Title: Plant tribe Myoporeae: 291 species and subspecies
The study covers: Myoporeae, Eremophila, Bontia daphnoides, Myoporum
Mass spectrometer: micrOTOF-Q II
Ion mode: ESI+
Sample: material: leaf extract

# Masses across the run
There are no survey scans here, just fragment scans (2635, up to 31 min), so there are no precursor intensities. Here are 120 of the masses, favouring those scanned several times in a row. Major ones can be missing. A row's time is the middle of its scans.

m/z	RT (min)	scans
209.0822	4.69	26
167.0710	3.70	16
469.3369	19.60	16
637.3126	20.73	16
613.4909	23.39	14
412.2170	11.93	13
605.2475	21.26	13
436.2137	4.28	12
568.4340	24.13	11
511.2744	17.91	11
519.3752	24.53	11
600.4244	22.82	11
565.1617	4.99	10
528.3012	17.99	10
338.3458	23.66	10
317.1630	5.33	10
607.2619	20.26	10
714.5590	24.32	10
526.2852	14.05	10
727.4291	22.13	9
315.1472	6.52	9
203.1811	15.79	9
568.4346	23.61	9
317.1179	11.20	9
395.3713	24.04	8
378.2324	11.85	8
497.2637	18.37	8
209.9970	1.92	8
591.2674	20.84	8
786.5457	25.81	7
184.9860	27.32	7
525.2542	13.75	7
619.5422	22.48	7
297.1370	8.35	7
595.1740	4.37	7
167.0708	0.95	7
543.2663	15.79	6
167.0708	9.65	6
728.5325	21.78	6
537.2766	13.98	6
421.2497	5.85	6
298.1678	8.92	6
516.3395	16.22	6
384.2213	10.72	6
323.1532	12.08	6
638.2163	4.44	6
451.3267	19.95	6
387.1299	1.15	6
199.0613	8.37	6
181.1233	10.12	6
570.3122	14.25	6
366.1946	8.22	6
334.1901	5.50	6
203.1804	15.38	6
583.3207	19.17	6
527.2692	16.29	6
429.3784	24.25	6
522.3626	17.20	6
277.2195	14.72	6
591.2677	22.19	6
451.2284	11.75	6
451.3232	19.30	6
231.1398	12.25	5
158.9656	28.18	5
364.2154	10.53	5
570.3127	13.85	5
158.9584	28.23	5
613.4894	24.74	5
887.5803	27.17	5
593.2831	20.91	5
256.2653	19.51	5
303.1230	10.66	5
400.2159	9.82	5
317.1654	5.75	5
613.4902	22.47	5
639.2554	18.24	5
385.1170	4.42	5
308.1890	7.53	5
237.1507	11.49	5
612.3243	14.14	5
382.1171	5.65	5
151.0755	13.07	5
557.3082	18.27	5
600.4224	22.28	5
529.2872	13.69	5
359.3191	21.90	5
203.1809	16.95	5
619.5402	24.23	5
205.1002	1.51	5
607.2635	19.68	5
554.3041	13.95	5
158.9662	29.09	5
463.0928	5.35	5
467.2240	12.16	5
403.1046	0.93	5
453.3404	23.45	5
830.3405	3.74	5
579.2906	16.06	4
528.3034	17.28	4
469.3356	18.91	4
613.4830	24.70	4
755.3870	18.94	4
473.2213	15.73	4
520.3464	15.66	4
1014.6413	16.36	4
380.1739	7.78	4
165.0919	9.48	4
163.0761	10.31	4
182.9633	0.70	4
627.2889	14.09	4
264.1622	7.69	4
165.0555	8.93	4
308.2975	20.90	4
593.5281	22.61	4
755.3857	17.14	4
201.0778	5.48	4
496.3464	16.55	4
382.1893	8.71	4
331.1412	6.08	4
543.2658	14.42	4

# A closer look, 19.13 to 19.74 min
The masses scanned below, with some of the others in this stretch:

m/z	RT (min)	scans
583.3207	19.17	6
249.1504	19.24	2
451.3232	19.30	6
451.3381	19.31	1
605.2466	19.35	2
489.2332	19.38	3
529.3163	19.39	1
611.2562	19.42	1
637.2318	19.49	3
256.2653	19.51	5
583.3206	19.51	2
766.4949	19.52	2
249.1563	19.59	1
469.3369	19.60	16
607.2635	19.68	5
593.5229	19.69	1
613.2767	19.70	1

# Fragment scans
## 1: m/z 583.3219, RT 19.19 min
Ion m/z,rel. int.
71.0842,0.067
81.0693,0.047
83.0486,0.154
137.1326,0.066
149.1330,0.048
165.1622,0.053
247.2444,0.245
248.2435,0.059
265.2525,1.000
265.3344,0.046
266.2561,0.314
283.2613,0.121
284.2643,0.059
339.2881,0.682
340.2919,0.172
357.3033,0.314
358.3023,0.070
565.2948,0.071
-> Likely formula C27H50O11S ([M+H]+, ion C27H51O11S+). (p = 0.89). Class: Glycerolipids.
Fragment ions:
  71.0842: C5H11+
  81.0693: C6H9+
  83.0486: C5H7O+
  137.1326: C10H17+
  149.1330: C11H17+
  165.1622: C12H21+
  265.2525: C18H33O+
  283.2613: C18H35O2+
  339.2881: C21H39O3+

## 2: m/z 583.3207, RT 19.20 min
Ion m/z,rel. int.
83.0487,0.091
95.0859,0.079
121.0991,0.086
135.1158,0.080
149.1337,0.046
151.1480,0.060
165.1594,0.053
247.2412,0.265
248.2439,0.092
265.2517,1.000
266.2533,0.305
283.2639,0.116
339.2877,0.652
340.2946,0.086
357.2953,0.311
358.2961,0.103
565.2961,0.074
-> Likely formula C27H50O11S ([M+H]+, ion C27H51O11S+). (p = 0.90). Class: Glycerolipids.
Fragment ions:
  83.0487: C5H7O+
  95.0859: C7H11+
  135.1158: C10H15+
  151.1480: C11H19+
  247.2412: C18H31+
  265.2517: C18H33O+
  283.2639: C18H35O2+
  339.2877: C21H39O3+

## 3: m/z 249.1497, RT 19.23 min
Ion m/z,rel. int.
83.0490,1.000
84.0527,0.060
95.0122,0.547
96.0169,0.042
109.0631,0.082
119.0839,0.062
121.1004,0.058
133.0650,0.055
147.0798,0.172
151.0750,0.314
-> Likely formula C15H20O3 ([M+H]+, ion C15H21O3+). (p = 0.93).
Fragment ions:
  83.0490: C5H7O+
  95.0122: C5H3O2+
  109.0631: C7H9O+
  119.0839: C9H11+
  121.1004: C9H13+
  133.0650: C9H9O+
  147.0798: C10H11O+
  151.0750: C9H11O2+ (C6H10O lost)
Ranked candidates for C15H20O3 [M+H]+:
  Dehydrongaione, CC(C)=CC(=O)CC1(C)CCC(c2ccoc2)O1 0.24
  1-(furan-3-yl)-4,8-dimethylnon-7-ene-1,6-dione, CC(C)=CC(=O)CC(C)CCC(=O)c1ccoc1 0.08
  CC(C)=CC(=O)C1C(C)CCC1(O)c1ccoc1 0.07
  other 0.61

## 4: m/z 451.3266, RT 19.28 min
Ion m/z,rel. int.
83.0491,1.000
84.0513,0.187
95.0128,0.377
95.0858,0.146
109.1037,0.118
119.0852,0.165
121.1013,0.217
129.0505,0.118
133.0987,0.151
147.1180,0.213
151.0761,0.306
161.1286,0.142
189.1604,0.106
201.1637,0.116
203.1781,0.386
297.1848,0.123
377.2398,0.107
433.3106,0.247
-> Best ion formula, uncertain: C30H43O3+. A better scan would help confirm this. (p = 0.76).
Fragment ions:
  83.0491: C5H7O+
  95.0128: C5H3O2+
  95.0858: C7H11+
  119.0852: C9H11+
  121.1013: C9H13+
  147.1180: C11H15+
  151.0761: C9H11O2+
  201.1637: C15H21+
  203.1781: C15H23+
  297.1848: C20H25O2+
  433.3106: C30H41O2+ (H2O lost)

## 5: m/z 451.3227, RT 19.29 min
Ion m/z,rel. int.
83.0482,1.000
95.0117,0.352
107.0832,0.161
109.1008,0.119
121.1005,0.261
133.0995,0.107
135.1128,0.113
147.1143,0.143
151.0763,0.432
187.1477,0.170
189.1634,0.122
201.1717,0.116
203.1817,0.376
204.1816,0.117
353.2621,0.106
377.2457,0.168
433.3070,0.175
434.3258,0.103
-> Best ion formula, uncertain: C30H43O3+. (p = 0.63).
Fragment ions:
  83.0482: C5H7O+
  95.0117: C5H3O2+
  109.1008: C8H13+
  121.1005: C9H13+
  133.0995: C10H13+
  151.0763: C9H11O2+
  187.1477: C14H19+
  189.1634: C14H21+
  377.2457: C26H33O2+ (C4H10O lost)
  433.3070: C30H41O2+ (H2O lost)

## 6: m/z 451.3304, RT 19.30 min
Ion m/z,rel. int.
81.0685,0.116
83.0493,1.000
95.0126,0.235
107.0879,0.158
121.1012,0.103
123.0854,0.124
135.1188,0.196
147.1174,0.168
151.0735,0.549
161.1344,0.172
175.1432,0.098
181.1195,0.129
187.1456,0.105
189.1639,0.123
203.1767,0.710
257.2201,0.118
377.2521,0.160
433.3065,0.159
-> Fragments with one fitting formula: 121.1012 C9H13+, 95.0126 C5H3O2+.

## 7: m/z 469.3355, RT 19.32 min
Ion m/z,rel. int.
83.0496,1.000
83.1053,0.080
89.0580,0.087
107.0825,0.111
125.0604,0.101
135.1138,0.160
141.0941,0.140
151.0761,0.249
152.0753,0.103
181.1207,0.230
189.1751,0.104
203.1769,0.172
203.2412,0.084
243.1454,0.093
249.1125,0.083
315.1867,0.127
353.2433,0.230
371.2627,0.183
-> Best ion formula, uncertain: C30H45O4+. (p = 0.56).
Fragment ions:
  83.0496: C5H7O+
  125.0604: C7H9O2+
  151.0761: C9H11O2+
  181.1207: C11H17O2+
  203.1769: C15H23+
  249.1125: C14H17O4+
  353.2433: C24H33O2+

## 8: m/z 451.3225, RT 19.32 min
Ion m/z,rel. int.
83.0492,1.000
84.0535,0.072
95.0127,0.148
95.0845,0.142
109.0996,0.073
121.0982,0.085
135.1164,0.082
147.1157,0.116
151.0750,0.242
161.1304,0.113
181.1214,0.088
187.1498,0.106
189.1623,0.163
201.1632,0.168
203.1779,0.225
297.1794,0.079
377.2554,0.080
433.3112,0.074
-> Best ion formula, uncertain: C30H43O3+. (p = 0.62).
Fragment ions:
  83.0492: C5H7O+
  95.0127: C5H3O2+
  95.0845: C7H11+
  109.0996: C8H13+
  135.1164: C10H15+
  147.1157: C11H15+
  151.0750: C9H11O2+
  181.1214: C11H17O2+
  189.1623: C14H21+
  201.1632: C15H21+
  203.1779: C15H23+
  433.3112: C30H41O2+ (H2O lost)

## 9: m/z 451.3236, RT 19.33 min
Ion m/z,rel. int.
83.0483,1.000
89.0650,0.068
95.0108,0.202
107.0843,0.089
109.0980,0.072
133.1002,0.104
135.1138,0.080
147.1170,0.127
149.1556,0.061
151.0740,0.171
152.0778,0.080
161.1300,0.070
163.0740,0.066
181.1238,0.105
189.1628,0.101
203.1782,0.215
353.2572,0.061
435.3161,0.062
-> Best ion formula, uncertain: C30H43O3+. (p = 0.79).
Fragment ions:
  83.0483: C5H7O+
  107.0843: C8H11+
  133.1002: C10H13+
  147.1170: C11H15+
  151.0740: C9H11O2+
  163.0740: C10H11O2+
  189.1628: C14H21+
  203.1782: C15H23+

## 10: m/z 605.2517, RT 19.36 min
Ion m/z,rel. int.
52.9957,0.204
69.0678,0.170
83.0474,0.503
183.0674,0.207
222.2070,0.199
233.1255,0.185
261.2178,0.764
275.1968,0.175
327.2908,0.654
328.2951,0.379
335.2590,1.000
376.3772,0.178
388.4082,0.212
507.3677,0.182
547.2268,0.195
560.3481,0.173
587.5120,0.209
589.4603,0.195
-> Not annotated.

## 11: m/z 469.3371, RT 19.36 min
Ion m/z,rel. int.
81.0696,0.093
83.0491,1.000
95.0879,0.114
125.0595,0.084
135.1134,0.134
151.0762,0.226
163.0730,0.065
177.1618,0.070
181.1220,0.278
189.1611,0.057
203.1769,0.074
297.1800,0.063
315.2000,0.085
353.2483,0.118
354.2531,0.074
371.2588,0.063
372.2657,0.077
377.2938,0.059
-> Best ion formula, uncertain: C30H45O4+. A better scan would help confirm this. (p = 0.71).
Fragment ions:
  81.0696: C6H9+
  83.0491: C5H7O+
  125.0595: C7H9O2+
  151.0762: C9H11O2+
  177.1618: C13H21+
  181.1220: C11H17O2+
  203.1769: C15H23+
  353.2483: C24H33O2+
  371.2588: C24H35O3+ (C6H10O lost)

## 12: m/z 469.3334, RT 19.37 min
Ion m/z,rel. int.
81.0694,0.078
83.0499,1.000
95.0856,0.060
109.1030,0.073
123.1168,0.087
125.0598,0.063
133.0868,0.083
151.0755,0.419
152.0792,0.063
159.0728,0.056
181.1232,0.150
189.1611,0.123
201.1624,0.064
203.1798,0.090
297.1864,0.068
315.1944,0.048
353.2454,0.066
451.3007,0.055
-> Best ion formula, uncertain: C30H45O4+. (p = 0.78).
Fragment ions:
  81.0694: C6H9+
  83.0499: C5H7O+
  95.0856: C7H11+
  123.1168: C9H15+
  125.0598: C7H9O2+
  151.0755: C9H11O2+
  181.1232: C11H17O2+
  201.1624: C15H21+
  203.1798: C15H23+
  297.1864: C20H25O2+
  315.1944: C20H27O3+
  353.2454: C24H33O2+

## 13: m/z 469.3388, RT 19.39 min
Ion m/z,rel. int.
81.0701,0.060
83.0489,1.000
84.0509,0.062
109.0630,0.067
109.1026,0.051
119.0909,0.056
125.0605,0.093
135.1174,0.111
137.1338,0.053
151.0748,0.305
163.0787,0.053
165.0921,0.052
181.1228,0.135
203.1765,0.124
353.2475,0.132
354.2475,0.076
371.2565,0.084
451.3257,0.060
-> Best ion formula, uncertain: C30H45O4+. (p = 0.73).
Fragment ions:
  81.0701: C6H9+
  83.0489: C5H7O+
  109.0630: C7H9O+
  125.0605: C7H9O2+
  135.1174: C10H15+
  151.0748: C9H11O2+
  165.0921: C10H13O2+
  181.1228: C11H17O2+
  353.2475: C24H33O2+
  371.2565: C24H35O3+ (C6H10O lost)

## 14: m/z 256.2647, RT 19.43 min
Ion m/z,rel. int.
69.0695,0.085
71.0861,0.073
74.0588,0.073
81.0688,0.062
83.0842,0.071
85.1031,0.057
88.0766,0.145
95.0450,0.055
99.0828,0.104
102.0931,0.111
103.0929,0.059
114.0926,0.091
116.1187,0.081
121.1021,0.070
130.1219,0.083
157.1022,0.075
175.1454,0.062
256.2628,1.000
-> Likely formula C16H33NO ([M+H]+, ion C16H34NO+). (p = 0.84).
Fragment ions:
  69.0695: C5H9+
  71.0861: C5H11+
  74.0588: C3H8NO+
  81.0688: C6H9+
  83.0842: C6H11+
  88.0766: C4H10NO+
  114.0926: C6H12NO+
  121.1021: C9H13+
  130.1219: C7H16NO+
  256.2628: C16H34NO+ precursor
Ranked candidates for C16H33NO [M+H]+:
  Palmitamide, CCCCCCCCCCCCCCCC(N)=O 0.23
  other 0.77

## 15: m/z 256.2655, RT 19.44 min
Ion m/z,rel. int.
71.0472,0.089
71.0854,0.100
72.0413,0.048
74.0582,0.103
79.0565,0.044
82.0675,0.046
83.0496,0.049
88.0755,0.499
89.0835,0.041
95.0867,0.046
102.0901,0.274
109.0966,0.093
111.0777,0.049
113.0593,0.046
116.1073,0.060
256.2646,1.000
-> Likely Palmitamide, CCCCCCCCCCCCCCCC(N)=O or a close isomer (C16H33NO, [M+H]+). (p = 0.75).
Fragment ions:
  71.0854: C5H11+
  83.0496: C5H7O+
  88.0755: C4H10NO+
  95.0867: C7H11+
  102.0901: C5H12NO+
  116.1073: C6H14NO+
  256.2646: C16H34NO+ precursor

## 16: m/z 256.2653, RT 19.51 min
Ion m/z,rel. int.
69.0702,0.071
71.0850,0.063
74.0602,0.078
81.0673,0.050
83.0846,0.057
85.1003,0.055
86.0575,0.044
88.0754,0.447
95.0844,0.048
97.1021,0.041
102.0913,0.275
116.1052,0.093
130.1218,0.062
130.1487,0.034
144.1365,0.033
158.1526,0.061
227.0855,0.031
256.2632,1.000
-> Likely Palmitamide, CCCCCCCCCCCCCCCC(N)=O or a close isomer (C16H33NO, [M+H]+). (p = 0.85).
Fragment ions:
  69.0702: C5H9+
  71.0850: C5H11+
  74.0602: C3H8NO+
  83.0846: C6H11+
  85.1003: C6H13+
  88.0754: C4H10NO+
  95.0844: C7H11+
  97.1021: C7H13+
  102.0913: C5H12NO+
  116.1052: C6H14NO+
  130.1218: C7H16NO+
  144.1365: C8H18NO+
  158.1526: C9H20NO+ (C7H14 lost)
  256.2632: C16H34NO+ precursor

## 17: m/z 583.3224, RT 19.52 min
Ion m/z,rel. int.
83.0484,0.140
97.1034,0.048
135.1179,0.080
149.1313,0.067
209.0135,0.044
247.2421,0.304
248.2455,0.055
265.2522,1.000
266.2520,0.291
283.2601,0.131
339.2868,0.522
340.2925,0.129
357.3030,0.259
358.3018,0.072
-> Likely formula C27H50O11S ([M+H]+, ion C27H51O11S+). (p = 0.90).
Fragment ions:
  83.0484: C5H7O+
  135.1179: C10H15+
  149.1313: C11H17+
  247.2421: C18H31+
  265.2522: C18H33O+
  283.2601: C18H35O2+
  339.2868: C21H39O3+

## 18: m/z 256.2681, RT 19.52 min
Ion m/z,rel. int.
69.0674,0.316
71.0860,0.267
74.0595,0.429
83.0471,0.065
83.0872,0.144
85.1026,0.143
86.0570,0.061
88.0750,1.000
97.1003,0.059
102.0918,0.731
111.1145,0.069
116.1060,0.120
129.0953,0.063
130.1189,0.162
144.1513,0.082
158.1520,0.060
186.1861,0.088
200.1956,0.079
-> Likely Palmitamide, CCCCCCCCCCCCCCCC(N)=O or a close isomer (C16H33NO, [M+H]+). (p = 0.74). Class: Fatty Acyls.
Fragment ions:
  71.0860: C5H11+
  74.0595: C3H8NO+
  88.0750: C4H10NO+
  97.1003: C7H13+
  102.0918: C5H12NO+
  116.1060: C6H14NO+
  158.1520: C9H20NO+ (C7H14 lost)
  186.1861: C11H24NO+ (C5H10 lost)

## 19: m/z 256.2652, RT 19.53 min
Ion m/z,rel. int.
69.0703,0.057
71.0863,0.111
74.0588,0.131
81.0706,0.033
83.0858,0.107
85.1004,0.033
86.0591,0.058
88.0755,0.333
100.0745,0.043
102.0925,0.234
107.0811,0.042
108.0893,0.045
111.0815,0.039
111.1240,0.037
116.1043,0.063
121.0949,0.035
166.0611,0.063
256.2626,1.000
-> Likely Palmitamide, CCCCCCCCCCCCCCCC(N)=O or a close isomer (C16H33NO, [M+H]+). (p = 0.74).
Fragment ions:
  69.0703: C5H9+
  71.0863: C5H11+
  74.0588: C3H8NO+
  81.0706: C6H9+
  83.0858: C6H11+
  85.1004: C6H13+
  86.0591: C4H8NO+
  88.0755: C4H10NO+
  100.0745: C5H10NO+
  102.0925: C5H12NO+
  111.0815: C7H11O+
  256.2626: C16H34NO+ precursor

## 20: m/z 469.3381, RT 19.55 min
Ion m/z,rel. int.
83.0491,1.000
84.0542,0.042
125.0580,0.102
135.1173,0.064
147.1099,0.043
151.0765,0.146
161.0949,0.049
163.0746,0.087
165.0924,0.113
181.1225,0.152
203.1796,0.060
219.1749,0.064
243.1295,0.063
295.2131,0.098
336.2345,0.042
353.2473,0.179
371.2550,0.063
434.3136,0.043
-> Best ion formula, uncertain: C30H45O4+. (p = 0.73).
Fragment ions:
  83.0491: C5H7O+
  125.0580: C7H9O2+
  135.1173: C10H15+
  151.0765: C9H11O2+
  161.0949: C11H13O+
  163.0746: C10H11O2+
  181.1225: C11H17O2+
  203.1796: C15H23+
  219.1749: C15H23O+
  353.2473: C24H33O2+
  371.2550: C24H35O3+ (C6H10O lost)

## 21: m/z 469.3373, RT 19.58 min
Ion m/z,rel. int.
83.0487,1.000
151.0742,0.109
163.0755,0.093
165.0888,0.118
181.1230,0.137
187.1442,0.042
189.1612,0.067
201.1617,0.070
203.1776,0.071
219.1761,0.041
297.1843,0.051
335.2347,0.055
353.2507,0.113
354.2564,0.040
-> Best ion formula, uncertain: C30H45O4+. (p = 0.73).
Fragment ions:
  83.0487: C5H7O+
  151.0742: C9H11O2+
  163.0755: C10H11O2+
  181.1230: C11H17O2+
  201.1617: C15H21+
  203.1776: C15H23+
  297.1843: C20H25O2+
  335.2347: C24H31O+

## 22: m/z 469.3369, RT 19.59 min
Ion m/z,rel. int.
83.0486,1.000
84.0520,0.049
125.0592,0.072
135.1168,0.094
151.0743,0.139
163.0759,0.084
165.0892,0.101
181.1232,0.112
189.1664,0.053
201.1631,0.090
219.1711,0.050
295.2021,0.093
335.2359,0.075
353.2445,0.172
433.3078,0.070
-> Best ion formula, uncertain: C30H45O4+. (p = 0.73).
Fragment ions:
  83.0486: C5H7O+
  125.0592: C7H9O2+
  135.1168: C10H15+
  151.0743: C9H11O2+
  163.0759: C10H11O2+
  165.0892: C10H13O2+
  181.1232: C11H17O2+
  201.1631: C15H21+
  295.2021: C21H27O+
  335.2359: C24H31O+
  353.2445: C24H33O2+
  433.3078: C30H41O2+ (2 H2O lost)

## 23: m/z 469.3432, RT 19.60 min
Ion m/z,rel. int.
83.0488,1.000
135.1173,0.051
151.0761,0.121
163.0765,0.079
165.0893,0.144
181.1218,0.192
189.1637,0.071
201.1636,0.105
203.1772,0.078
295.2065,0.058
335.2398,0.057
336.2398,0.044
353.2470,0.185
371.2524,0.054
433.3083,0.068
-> Fragments with one fitting formula: 135.1173 C10H15+. Formula candidates: C24H45N4O5+, score 0.13.

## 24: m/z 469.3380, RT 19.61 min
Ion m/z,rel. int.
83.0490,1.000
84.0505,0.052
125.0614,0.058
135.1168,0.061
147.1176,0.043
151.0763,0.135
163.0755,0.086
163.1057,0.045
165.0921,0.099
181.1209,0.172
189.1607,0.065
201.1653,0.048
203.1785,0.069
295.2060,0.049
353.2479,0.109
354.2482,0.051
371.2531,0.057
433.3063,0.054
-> Likely formula C30H44O4 ([M+H]+, ion C30H45O4+). (p = 0.70).
Fragment ions:
  83.0490: C5H7O+
  135.1168: C10H15+
  147.1176: C11H15+
  151.0763: C9H11O2+
  163.0755: C10H11O2+
  165.0921: C10H13O2+
  181.1209: C11H17O2+
  201.1653: C15H21+
  203.1785: C15H23+
  295.2060: C21H27O+
  353.2479: C24H33O2+
  433.3063: C30H41O2+ (2 H2O lost)

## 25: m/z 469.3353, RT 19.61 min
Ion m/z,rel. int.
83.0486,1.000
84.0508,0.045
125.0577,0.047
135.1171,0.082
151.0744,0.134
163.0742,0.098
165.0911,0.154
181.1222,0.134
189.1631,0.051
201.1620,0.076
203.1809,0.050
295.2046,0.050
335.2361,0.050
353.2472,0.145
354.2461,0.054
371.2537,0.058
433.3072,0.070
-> Likely formula C30H44O4 ([M+H]+, ion C30H45O4+). (p = 0.70).
Fragment ions:
  83.0486: C5H7O+
  135.1171: C10H15+
  151.0744: C9H11O2+
  163.0742: C10H11O2+
  165.0911: C10H13O2+
  181.1222: C11H17O2+
  189.1631: C14H21+
  201.1620: C15H21+
  203.1809: C15H23+
  295.2046: C21H27O+
  335.2361: C24H31O+
  353.2472: C24H33O2+
  371.2537: C24H35O3+ (C6H10O lost)
  433.3072: C30H41O2+ (2 H2O lost)

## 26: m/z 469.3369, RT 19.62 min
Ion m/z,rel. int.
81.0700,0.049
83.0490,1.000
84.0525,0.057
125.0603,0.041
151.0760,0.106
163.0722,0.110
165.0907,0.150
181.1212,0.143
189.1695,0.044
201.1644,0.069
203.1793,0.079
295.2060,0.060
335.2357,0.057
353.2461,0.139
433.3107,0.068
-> Best ion formula, uncertain: C30H45O4+. (p = 0.73).
Fragment ions:
  81.0700: C6H9+
  83.0490: C5H7O+
  125.0603: C7H9O2+
  151.0760: C9H11O2+
  165.0907: C10H13O2+
  181.1212: C11H17O2+
  201.1644: C15H21+
  203.1793: C15H23+
  295.2060: C21H27O+
  335.2357: C24H31O+
  353.2461: C24H33O2+
  433.3107: C30H41O2+ (2 H2O lost)

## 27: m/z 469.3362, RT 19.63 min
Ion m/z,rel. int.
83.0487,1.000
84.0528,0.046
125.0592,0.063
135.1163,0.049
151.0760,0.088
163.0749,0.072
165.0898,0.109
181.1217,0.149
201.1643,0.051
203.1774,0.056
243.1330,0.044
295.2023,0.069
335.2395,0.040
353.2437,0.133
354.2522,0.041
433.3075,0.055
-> Likely formula C30H44O4 ([M+H]+, ion C30H45O4+). (p = 0.70).
Fragment ions:
  83.0487: C5H7O+
  125.0592: C7H9O2+
  135.1163: C10H15+
  151.0760: C9H11O2+
  163.0749: C10H11O2+
  165.0898: C10H13O2+
  181.1217: C11H17O2+
  201.1643: C15H21+
  203.1774: C15H23+
  295.2023: C21H27O+
  353.2437: C24H33O2+
  433.3075: C30H41O2+ (2 H2O lost)

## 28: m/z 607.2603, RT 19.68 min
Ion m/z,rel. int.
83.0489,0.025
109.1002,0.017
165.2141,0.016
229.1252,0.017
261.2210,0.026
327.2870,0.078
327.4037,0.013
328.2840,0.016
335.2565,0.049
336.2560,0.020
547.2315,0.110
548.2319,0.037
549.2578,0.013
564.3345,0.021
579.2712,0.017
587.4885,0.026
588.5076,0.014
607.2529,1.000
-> Mass differences fit C2H4O2 to 547.2315.

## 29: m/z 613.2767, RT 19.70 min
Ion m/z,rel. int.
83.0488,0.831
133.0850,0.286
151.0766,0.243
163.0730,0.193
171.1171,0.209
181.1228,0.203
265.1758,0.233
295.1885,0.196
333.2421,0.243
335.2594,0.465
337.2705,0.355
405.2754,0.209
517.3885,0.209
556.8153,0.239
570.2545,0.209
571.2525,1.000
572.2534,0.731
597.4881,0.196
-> Fragments with one fitting formula: 171.1171 C13H15+.

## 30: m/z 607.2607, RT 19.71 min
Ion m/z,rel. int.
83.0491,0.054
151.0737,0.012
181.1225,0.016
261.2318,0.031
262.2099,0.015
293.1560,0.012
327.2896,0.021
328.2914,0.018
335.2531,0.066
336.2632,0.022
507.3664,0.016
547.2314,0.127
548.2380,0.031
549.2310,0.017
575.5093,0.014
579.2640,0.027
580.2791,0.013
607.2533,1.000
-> Mass differences fit CO to 579.2640, C2H4O2 to 547.2314.

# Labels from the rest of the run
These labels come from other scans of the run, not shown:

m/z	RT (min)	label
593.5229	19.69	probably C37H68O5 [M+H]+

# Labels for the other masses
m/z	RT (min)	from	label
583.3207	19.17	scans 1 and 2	probably C27H50O11S [M+H]+
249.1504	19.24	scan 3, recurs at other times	probably C15H20O3 [M+H]+ (perhaps background, or a peak's tail)
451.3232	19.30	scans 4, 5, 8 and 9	tentatively C30H43O3+
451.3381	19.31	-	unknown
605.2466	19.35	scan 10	unknown
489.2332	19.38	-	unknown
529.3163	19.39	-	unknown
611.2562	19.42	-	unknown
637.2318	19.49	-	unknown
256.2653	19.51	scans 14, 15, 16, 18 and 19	likely Palmitamide or an isomer, C16H33NO [M+H]+, usually a lab contaminant
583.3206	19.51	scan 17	probably C27H50O11S [M+H]+
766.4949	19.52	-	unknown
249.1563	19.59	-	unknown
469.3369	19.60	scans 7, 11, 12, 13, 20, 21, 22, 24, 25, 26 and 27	probably C30H44O4 [M+H]+
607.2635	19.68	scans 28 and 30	unknown
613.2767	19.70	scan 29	unknown